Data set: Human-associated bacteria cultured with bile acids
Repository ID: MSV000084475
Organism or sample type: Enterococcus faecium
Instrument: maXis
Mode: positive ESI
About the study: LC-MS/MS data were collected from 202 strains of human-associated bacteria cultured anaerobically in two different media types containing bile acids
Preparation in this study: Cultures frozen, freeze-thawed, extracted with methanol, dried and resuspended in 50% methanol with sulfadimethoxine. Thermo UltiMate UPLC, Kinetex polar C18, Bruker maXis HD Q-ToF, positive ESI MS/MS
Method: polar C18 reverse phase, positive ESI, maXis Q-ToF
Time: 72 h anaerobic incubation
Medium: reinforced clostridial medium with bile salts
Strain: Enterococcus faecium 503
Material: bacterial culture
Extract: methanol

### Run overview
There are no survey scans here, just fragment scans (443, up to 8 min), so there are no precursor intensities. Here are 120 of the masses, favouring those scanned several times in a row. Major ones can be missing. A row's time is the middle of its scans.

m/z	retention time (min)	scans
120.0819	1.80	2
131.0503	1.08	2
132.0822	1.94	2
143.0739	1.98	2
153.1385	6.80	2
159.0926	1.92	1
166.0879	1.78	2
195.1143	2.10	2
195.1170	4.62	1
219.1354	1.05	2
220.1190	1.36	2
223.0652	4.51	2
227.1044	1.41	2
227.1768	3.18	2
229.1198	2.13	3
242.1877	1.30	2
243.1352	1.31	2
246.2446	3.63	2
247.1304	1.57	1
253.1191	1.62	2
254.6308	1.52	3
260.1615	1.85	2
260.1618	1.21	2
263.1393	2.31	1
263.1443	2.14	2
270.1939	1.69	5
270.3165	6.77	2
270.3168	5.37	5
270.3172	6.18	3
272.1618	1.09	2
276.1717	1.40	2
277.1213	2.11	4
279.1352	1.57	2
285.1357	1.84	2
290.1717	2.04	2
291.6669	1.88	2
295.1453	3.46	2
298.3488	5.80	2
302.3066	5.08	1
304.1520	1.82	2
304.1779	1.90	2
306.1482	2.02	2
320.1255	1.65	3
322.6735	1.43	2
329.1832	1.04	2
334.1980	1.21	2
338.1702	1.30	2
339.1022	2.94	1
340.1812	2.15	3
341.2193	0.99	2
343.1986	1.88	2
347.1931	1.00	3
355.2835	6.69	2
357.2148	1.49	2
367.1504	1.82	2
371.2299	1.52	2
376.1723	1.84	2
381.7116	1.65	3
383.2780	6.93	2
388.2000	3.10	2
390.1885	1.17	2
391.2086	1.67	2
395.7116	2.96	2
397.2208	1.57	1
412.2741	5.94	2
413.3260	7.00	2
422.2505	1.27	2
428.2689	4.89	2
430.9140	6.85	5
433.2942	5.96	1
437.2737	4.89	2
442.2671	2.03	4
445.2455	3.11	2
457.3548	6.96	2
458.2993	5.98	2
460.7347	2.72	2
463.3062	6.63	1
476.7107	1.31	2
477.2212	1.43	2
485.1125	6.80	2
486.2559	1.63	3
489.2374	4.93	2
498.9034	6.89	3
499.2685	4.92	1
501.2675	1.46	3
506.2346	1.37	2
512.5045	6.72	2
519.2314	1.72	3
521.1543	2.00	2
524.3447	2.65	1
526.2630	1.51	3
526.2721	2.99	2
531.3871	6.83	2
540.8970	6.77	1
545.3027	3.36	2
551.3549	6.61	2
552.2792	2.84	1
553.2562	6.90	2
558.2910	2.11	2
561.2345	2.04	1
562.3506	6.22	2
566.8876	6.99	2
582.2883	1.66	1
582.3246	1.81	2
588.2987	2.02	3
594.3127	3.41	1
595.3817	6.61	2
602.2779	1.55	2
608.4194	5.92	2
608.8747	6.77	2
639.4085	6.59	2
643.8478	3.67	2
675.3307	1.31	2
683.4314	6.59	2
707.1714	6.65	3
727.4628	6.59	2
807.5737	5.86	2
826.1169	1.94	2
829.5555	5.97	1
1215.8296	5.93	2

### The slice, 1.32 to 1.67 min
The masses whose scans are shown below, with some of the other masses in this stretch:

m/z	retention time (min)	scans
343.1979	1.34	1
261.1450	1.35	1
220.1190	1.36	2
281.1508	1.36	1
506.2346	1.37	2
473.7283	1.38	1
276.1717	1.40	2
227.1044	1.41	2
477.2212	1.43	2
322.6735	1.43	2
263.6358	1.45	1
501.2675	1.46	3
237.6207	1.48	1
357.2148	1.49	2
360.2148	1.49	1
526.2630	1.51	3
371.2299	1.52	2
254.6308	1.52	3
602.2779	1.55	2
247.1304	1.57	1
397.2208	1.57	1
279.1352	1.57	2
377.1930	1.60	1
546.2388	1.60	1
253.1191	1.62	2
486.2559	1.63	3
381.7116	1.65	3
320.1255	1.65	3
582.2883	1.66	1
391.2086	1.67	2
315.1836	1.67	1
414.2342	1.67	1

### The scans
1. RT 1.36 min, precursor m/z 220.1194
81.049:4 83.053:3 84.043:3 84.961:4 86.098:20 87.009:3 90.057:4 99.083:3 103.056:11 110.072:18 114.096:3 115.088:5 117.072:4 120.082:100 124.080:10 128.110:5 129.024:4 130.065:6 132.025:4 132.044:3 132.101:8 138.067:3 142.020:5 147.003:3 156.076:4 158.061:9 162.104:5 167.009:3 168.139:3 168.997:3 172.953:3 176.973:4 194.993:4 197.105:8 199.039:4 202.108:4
Ion formula C9H18NO5+; adduct and structure open. A better scan would help confirm this. Much of the strong signal is not assigned to this ion.

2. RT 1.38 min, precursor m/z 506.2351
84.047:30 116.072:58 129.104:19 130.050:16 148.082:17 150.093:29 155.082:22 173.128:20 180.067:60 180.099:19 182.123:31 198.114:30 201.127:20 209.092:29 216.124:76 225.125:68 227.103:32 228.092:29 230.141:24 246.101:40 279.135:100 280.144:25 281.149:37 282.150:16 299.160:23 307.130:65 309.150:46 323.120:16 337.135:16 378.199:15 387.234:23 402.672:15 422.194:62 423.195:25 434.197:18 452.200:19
C21H36N3O11+; most likely C21H35N3O11 as [M+H]+. No structure assigned.
Candidates for C21H35N3O11 [M+H]+, with the chance of each: CC(C)C(NCC(=O)C(O)C(O)C(O)CO)C(=O)NC(CCC(=O)O)C(=O)N1CCCC1C(=O)O (in silico): 13%; not listed: 87%
Assigned peaks: 116.072 C5H10NO2+; 130.050 C5H8NO3+; 155.082 C7H11N2O2+; 173.128 C8H17N2O2+; 180.067 C12H8N2+•; 180.099 C5H14N3O4+; 198.114 C13H14N2+•; 201.127 C14H17O+; 209.092 C10H13N2O3+; 216.124 C10H18NO4+; 225.125 C14H15N3+•; 227.103 C10H15N2O4+; 230.141 C14H18N2O+•; 246.101 C13H14N2O3+•; 279.135 C14H19N2O4+; 281.149 C14H21N2O4+; 299.160 C14H23N2O5+; 309.150 C20H21O3+; 422.194 C20H28N3O7+

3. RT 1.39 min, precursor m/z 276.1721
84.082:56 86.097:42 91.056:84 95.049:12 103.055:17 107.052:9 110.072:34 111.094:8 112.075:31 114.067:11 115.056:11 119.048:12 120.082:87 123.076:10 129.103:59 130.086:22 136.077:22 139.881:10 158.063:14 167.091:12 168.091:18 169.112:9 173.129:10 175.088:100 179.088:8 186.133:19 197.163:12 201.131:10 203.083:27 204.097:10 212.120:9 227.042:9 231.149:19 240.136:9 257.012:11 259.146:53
Ion formula probably C15H22N3O2+. A better scan would help confirm this.

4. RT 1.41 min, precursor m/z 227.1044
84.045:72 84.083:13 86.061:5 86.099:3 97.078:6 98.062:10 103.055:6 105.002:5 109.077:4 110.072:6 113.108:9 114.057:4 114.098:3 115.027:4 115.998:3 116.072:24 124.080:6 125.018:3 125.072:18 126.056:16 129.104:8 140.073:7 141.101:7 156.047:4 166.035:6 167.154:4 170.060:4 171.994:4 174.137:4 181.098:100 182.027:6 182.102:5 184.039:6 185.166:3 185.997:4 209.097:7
Precursor loses CH2O2 to 181.098, C5H7NO3 to 98.062. Fragments with one fitting formula: 125.072 C6H9N2O+, 113.108 C6H13N2+, 86.061 C4H8NO+.

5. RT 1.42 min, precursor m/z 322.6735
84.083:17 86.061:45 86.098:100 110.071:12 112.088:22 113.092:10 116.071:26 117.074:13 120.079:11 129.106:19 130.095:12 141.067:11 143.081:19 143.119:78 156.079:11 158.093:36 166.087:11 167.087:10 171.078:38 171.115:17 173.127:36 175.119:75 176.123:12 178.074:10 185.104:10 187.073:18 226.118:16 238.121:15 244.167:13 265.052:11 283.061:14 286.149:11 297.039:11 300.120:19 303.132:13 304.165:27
Fragments with one fitting formula: 116.071 C5H10NO2+.

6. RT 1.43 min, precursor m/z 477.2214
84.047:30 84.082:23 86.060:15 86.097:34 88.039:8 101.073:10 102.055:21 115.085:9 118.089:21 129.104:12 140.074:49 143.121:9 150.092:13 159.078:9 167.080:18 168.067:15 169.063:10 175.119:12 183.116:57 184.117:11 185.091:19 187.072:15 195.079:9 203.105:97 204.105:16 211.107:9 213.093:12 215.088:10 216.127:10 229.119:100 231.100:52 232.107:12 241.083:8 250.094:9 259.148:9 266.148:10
Reads as magnesium adduct ion (MgC15H39N3O10S+).

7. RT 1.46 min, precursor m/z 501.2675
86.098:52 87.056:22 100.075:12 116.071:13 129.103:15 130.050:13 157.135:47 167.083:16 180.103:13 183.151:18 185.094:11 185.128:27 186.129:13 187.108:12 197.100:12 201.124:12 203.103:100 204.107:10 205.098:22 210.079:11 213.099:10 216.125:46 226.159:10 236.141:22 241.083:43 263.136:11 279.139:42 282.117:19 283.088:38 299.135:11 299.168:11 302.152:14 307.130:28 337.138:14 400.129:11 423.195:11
C21H37N6O8+; most likely C21H36N6O8 as [M+H]+. No structure assigned. Likely class: Polypeptides. A better scan would help confirm this.
Candidates for C21H36N6O8 [M+H]+, with the chance of each: CC(C)CC(NC(=O)C(C)N)C(=O)NC(CC(N)=O)C(=O)N1CCCC1C(=O)NC(CO)C(=O)O (in silico): 6%; CCC(C)C(NC(=O)C(C)N)C(=O)NC(CC(N)=O)C(=O)N1CCCC1C(=O)NC(CO)C(=O)O (in silico): 4%; not listed: 90%
Assigned peaks: 87.056 C3H7N2O+; 100.075 C5H10NO+; 116.071 C5H10NO2+; 129.103 C6H13N2O+; 130.050 C5H8NO3+; 180.103 C10H14NO2+; 185.128 C9H17N2O2+; 187.108 C8H15N2O3+; 201.124 C9H17N2O3+; 210.079 C13H10N2O+•; 226.159 C16H20N+; 282.117 C10H20NO8+; 283.088 C7H15N4O8+; 299.135 C12H19N4O5+; 299.168 C8H23N6O6+; 307.130 C15H19N2O5+; 337.138 C16H21N2O6+

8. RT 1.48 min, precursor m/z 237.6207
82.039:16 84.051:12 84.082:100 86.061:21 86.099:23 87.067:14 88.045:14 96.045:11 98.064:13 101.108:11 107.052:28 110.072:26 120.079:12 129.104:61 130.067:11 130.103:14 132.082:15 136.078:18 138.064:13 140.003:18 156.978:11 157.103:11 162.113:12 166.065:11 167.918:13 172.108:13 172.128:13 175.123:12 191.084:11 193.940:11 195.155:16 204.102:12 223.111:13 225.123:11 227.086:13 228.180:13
Unassigned.

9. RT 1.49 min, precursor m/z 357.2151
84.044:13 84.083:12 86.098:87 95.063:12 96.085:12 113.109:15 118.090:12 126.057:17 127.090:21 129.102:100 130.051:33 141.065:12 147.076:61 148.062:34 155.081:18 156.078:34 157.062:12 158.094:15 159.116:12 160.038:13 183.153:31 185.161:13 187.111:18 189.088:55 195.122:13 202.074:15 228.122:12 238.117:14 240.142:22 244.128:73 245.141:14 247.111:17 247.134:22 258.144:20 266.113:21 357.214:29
C16H29N4O5+; most likely C16H28N4O5 as [M+H]+. No structure assigned. A better scan would help confirm this.
Candidates for C16H28N4O5 [M+H]+, with the chance of each: Ile-Pro-Gln, CCC(C)C(N)C(=O)N1CCCC1C(=O)NC(CCC(N)=O)C(=O)O: 28%; Leu-Pro-Gln, CC(C)CC(N)C(=O)N1CCCC1C(=O)NC(CCC(N)=O)C(=O)O: 14%; not listed: 58%
Assigned peaks: 84.044 C4H6NO+; 129.102 C6H13N2O+; 147.076 C5H11N2O3+; 148.062 C8H8N2O+•; 155.081 C7H11N2O2+; 160.038 C7H4N4O+•; 187.111 C13H15O+; 195.122 C8H19O5+; 228.122 C11H18NO4+; 238.117 C11H16N3O3+; 244.128 C10H18N3O4+; 258.144 C11H20N3O4+ (C5H9NO lost); 357.214 C16H29N4O5+ (precursor)

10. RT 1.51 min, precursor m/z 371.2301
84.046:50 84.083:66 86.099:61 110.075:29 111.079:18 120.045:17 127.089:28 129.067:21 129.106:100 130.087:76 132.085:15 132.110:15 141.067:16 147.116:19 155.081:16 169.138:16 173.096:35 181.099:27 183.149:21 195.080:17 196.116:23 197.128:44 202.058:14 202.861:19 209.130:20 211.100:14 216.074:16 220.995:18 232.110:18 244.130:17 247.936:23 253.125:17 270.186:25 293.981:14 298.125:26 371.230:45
Ion formula probably C17H31N4O5+.

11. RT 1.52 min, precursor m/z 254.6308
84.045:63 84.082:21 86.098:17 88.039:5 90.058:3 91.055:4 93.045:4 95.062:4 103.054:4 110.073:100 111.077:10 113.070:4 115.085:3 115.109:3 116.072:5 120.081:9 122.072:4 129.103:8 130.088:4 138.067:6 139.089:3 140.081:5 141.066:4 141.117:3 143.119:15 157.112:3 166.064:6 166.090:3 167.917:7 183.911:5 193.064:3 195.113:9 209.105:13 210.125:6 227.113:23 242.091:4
Not annotated.

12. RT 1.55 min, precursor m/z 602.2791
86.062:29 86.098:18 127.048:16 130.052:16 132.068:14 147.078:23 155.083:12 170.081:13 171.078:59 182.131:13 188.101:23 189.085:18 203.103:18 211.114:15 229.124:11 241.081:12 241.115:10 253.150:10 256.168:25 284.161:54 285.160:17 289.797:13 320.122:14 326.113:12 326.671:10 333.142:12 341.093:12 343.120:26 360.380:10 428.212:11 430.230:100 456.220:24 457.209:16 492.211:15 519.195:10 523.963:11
C24H40N7O11+; most likely C24H39N7O11 as [M+H]+. No structure assigned. Likely class: Carboxylic acids and derivatives. A better scan would help confirm this.
Assigned peaks: 130.052 C8H6N2+•; 132.068 C8H8N2+•; 147.078 C8H9N3+•; 170.081 C8H12NO3+; 241.115 C6H17N4O6+; 253.150 C8H21N4O5+; 285.160 C17H21N2O2+; 326.113 C17H16N3O4+; 341.093 C9H17N4O10+; 343.120 C8H19N6O9+; 456.220 C18H30N7O7+; 492.211 C22H30N5O8+; 519.195 C23H29N5O9+•

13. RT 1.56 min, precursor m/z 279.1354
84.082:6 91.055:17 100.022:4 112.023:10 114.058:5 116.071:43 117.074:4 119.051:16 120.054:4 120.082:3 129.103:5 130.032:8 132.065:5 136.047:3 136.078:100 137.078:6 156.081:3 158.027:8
Ion formula probably C14H19N2O4+. A better scan would help confirm this. Much of the strong signal is not assigned to this ion.

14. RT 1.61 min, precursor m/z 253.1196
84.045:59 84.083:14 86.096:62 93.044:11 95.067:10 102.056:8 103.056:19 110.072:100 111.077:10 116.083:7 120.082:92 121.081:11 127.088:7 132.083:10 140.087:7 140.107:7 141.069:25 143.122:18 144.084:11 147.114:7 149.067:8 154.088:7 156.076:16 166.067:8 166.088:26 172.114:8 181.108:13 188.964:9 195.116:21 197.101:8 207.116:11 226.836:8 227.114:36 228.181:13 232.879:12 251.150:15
Ion formula C12H17N2O4+; adduct and structure open. A better scan would help confirm this.

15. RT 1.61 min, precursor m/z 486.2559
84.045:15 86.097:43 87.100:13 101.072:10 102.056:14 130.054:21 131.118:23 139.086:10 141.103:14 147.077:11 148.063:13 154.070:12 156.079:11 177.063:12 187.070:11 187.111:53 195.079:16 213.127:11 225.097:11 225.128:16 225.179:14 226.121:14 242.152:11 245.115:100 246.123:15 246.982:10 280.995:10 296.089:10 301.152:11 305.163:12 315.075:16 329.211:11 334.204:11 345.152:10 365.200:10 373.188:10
Ion formula probably C21H36N5O8+. A better scan would help confirm this.
Assigned peaks: 84.045 C4H6NO+; 86.097 C5H12N+; 130.054 C8H6N2+•; 131.118 C6H15N2O+; 139.086 C7H11N2O+; 141.103 C7H13N2O+; 148.063 C8H8N2O+•; 154.070 C4H12NO5+; 177.063 C4H9N4O4+; 187.070 C5H9N5O3+•; 187.111 C11H13N3+•; 213.127 C15H17O+; 225.097 C8H17O7+; 225.128 C16H17O+; 245.115 C13H15N3O2+•; 246.123 C13H16N3O2+; 301.152 C14H23NO6+•; 329.211 C19H27N3O2+•; 334.204 C20H24N5+

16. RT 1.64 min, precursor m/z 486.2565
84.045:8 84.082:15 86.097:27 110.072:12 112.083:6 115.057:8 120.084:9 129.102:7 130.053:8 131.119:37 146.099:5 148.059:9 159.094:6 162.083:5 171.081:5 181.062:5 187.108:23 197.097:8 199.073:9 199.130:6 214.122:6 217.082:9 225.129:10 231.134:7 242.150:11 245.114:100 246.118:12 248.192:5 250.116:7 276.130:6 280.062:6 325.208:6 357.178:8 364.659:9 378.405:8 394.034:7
Ion formula probably C21H36N5O8+. A better scan would help confirm this.
Assigned peaks: 84.045 C4H6NO+; 86.097 C5H12N+; 129.102 C6H13N2O+; 171.081 C12H11O+; 187.108 C8H15N2O3+; 197.097 C14H13O+; 214.122 C14H16NO+; 217.082 C8H13N2O5+; 225.129 C16H17O+; 231.134 C10H19N2O4+; 242.150 C11H20N3O3+; 245.114 C10H17N2O5+; 276.130 C9H18N5O5+; 325.208 C12H29N4O6+; 357.178 C15H25N4O6+

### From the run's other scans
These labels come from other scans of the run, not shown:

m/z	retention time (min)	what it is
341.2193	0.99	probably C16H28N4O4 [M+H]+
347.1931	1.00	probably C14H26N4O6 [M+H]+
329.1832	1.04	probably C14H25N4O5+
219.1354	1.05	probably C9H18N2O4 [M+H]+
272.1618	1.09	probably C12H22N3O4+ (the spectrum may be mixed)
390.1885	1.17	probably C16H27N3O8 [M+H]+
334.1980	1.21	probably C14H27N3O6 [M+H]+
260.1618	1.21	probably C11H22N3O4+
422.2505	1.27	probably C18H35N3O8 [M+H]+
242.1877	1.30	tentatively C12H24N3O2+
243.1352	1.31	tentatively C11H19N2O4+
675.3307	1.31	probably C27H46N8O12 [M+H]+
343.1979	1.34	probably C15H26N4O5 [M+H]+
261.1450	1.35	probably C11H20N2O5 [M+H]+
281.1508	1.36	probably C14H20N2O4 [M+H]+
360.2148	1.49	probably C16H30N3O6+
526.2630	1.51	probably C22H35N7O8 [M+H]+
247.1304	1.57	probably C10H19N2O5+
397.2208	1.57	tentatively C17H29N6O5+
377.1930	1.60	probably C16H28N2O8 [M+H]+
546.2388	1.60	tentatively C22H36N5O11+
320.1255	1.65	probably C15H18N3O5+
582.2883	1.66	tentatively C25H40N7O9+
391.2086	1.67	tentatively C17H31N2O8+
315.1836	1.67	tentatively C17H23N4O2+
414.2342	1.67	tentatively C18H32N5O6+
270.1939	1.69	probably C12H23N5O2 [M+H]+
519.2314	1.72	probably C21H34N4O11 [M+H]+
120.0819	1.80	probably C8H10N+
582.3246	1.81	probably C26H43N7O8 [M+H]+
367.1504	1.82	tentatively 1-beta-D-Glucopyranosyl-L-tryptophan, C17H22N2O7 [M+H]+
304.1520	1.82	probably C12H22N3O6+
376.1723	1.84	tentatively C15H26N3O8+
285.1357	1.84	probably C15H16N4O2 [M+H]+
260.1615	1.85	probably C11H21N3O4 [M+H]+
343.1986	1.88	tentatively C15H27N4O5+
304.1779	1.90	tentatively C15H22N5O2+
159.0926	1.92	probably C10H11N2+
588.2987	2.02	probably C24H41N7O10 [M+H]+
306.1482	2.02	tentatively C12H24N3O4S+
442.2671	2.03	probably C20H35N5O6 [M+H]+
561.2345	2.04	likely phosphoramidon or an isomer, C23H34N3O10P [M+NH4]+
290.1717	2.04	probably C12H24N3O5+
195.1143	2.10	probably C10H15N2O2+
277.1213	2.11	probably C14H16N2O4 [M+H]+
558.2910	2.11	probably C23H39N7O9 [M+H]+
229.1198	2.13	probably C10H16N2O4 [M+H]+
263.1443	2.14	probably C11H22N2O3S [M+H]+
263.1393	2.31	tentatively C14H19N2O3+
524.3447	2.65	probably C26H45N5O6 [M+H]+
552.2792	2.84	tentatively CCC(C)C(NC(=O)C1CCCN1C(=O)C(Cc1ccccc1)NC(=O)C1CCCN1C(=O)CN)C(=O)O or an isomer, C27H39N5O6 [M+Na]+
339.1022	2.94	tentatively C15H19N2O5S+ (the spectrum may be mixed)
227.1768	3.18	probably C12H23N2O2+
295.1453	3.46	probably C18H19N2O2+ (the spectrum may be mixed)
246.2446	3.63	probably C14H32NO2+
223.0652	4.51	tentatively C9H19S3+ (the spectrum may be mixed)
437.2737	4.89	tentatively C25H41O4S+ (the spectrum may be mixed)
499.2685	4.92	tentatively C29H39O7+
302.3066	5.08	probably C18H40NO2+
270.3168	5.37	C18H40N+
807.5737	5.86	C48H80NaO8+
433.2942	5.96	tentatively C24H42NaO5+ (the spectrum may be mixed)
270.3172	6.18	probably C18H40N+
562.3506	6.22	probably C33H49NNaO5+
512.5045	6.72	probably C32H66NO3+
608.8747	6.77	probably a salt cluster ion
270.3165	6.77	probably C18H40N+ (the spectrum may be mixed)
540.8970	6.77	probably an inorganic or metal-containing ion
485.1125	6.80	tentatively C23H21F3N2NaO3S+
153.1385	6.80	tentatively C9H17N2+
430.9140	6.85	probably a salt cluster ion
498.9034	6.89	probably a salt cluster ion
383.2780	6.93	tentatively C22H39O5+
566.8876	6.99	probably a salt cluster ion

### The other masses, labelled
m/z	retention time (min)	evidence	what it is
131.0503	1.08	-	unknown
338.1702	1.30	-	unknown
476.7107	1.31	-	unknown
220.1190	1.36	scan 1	probably C9H18NO5+ (the spectrum may be mixed)
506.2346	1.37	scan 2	probably C21H35N3O11 [M+H]+
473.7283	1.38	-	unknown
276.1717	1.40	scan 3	tentatively C15H22N3O2+
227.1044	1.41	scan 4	unknown
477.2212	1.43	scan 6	probably a magnesium adduct ion
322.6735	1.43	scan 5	unknown
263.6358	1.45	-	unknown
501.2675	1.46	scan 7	probably C21H36N6O8 [M+H]+
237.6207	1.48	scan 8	unknown
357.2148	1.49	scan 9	probably C16H28N4O5 [M+H]+
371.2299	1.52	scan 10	tentatively C17H31N4O5+
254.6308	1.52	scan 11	unknown
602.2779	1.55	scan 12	probably C24H39N7O11 [M+H]+
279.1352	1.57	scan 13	tentatively C14H19N2O4+ (the spectrum may be mixed)
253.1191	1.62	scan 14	probably C12H17N2O4+
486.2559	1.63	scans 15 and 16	tentatively C21H36N5O8+
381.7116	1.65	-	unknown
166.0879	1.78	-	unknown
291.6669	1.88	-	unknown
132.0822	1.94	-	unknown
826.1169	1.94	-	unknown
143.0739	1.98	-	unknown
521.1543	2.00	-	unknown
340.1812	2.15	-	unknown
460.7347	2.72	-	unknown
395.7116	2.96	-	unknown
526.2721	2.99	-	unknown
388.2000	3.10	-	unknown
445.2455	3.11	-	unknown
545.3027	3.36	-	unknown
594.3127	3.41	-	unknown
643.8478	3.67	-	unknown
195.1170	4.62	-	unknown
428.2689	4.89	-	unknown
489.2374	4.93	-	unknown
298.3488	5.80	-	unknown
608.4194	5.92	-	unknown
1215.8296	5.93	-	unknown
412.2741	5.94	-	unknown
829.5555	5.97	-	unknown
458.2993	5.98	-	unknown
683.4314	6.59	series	probably a PEG-type polymer or detergent, in a series with steps of C2H4O
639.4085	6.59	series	probably a PEG-type polymer or detergent, in a series with steps of C2H4O
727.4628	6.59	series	probably a PEG-type polymer or detergent, in a series with steps of C2H4O
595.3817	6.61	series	probably a PEG-type polymer or detergent, in a series with steps of C2H4O
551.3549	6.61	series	probably a PEG-type polymer or detergent, in a series with steps of C2H4O
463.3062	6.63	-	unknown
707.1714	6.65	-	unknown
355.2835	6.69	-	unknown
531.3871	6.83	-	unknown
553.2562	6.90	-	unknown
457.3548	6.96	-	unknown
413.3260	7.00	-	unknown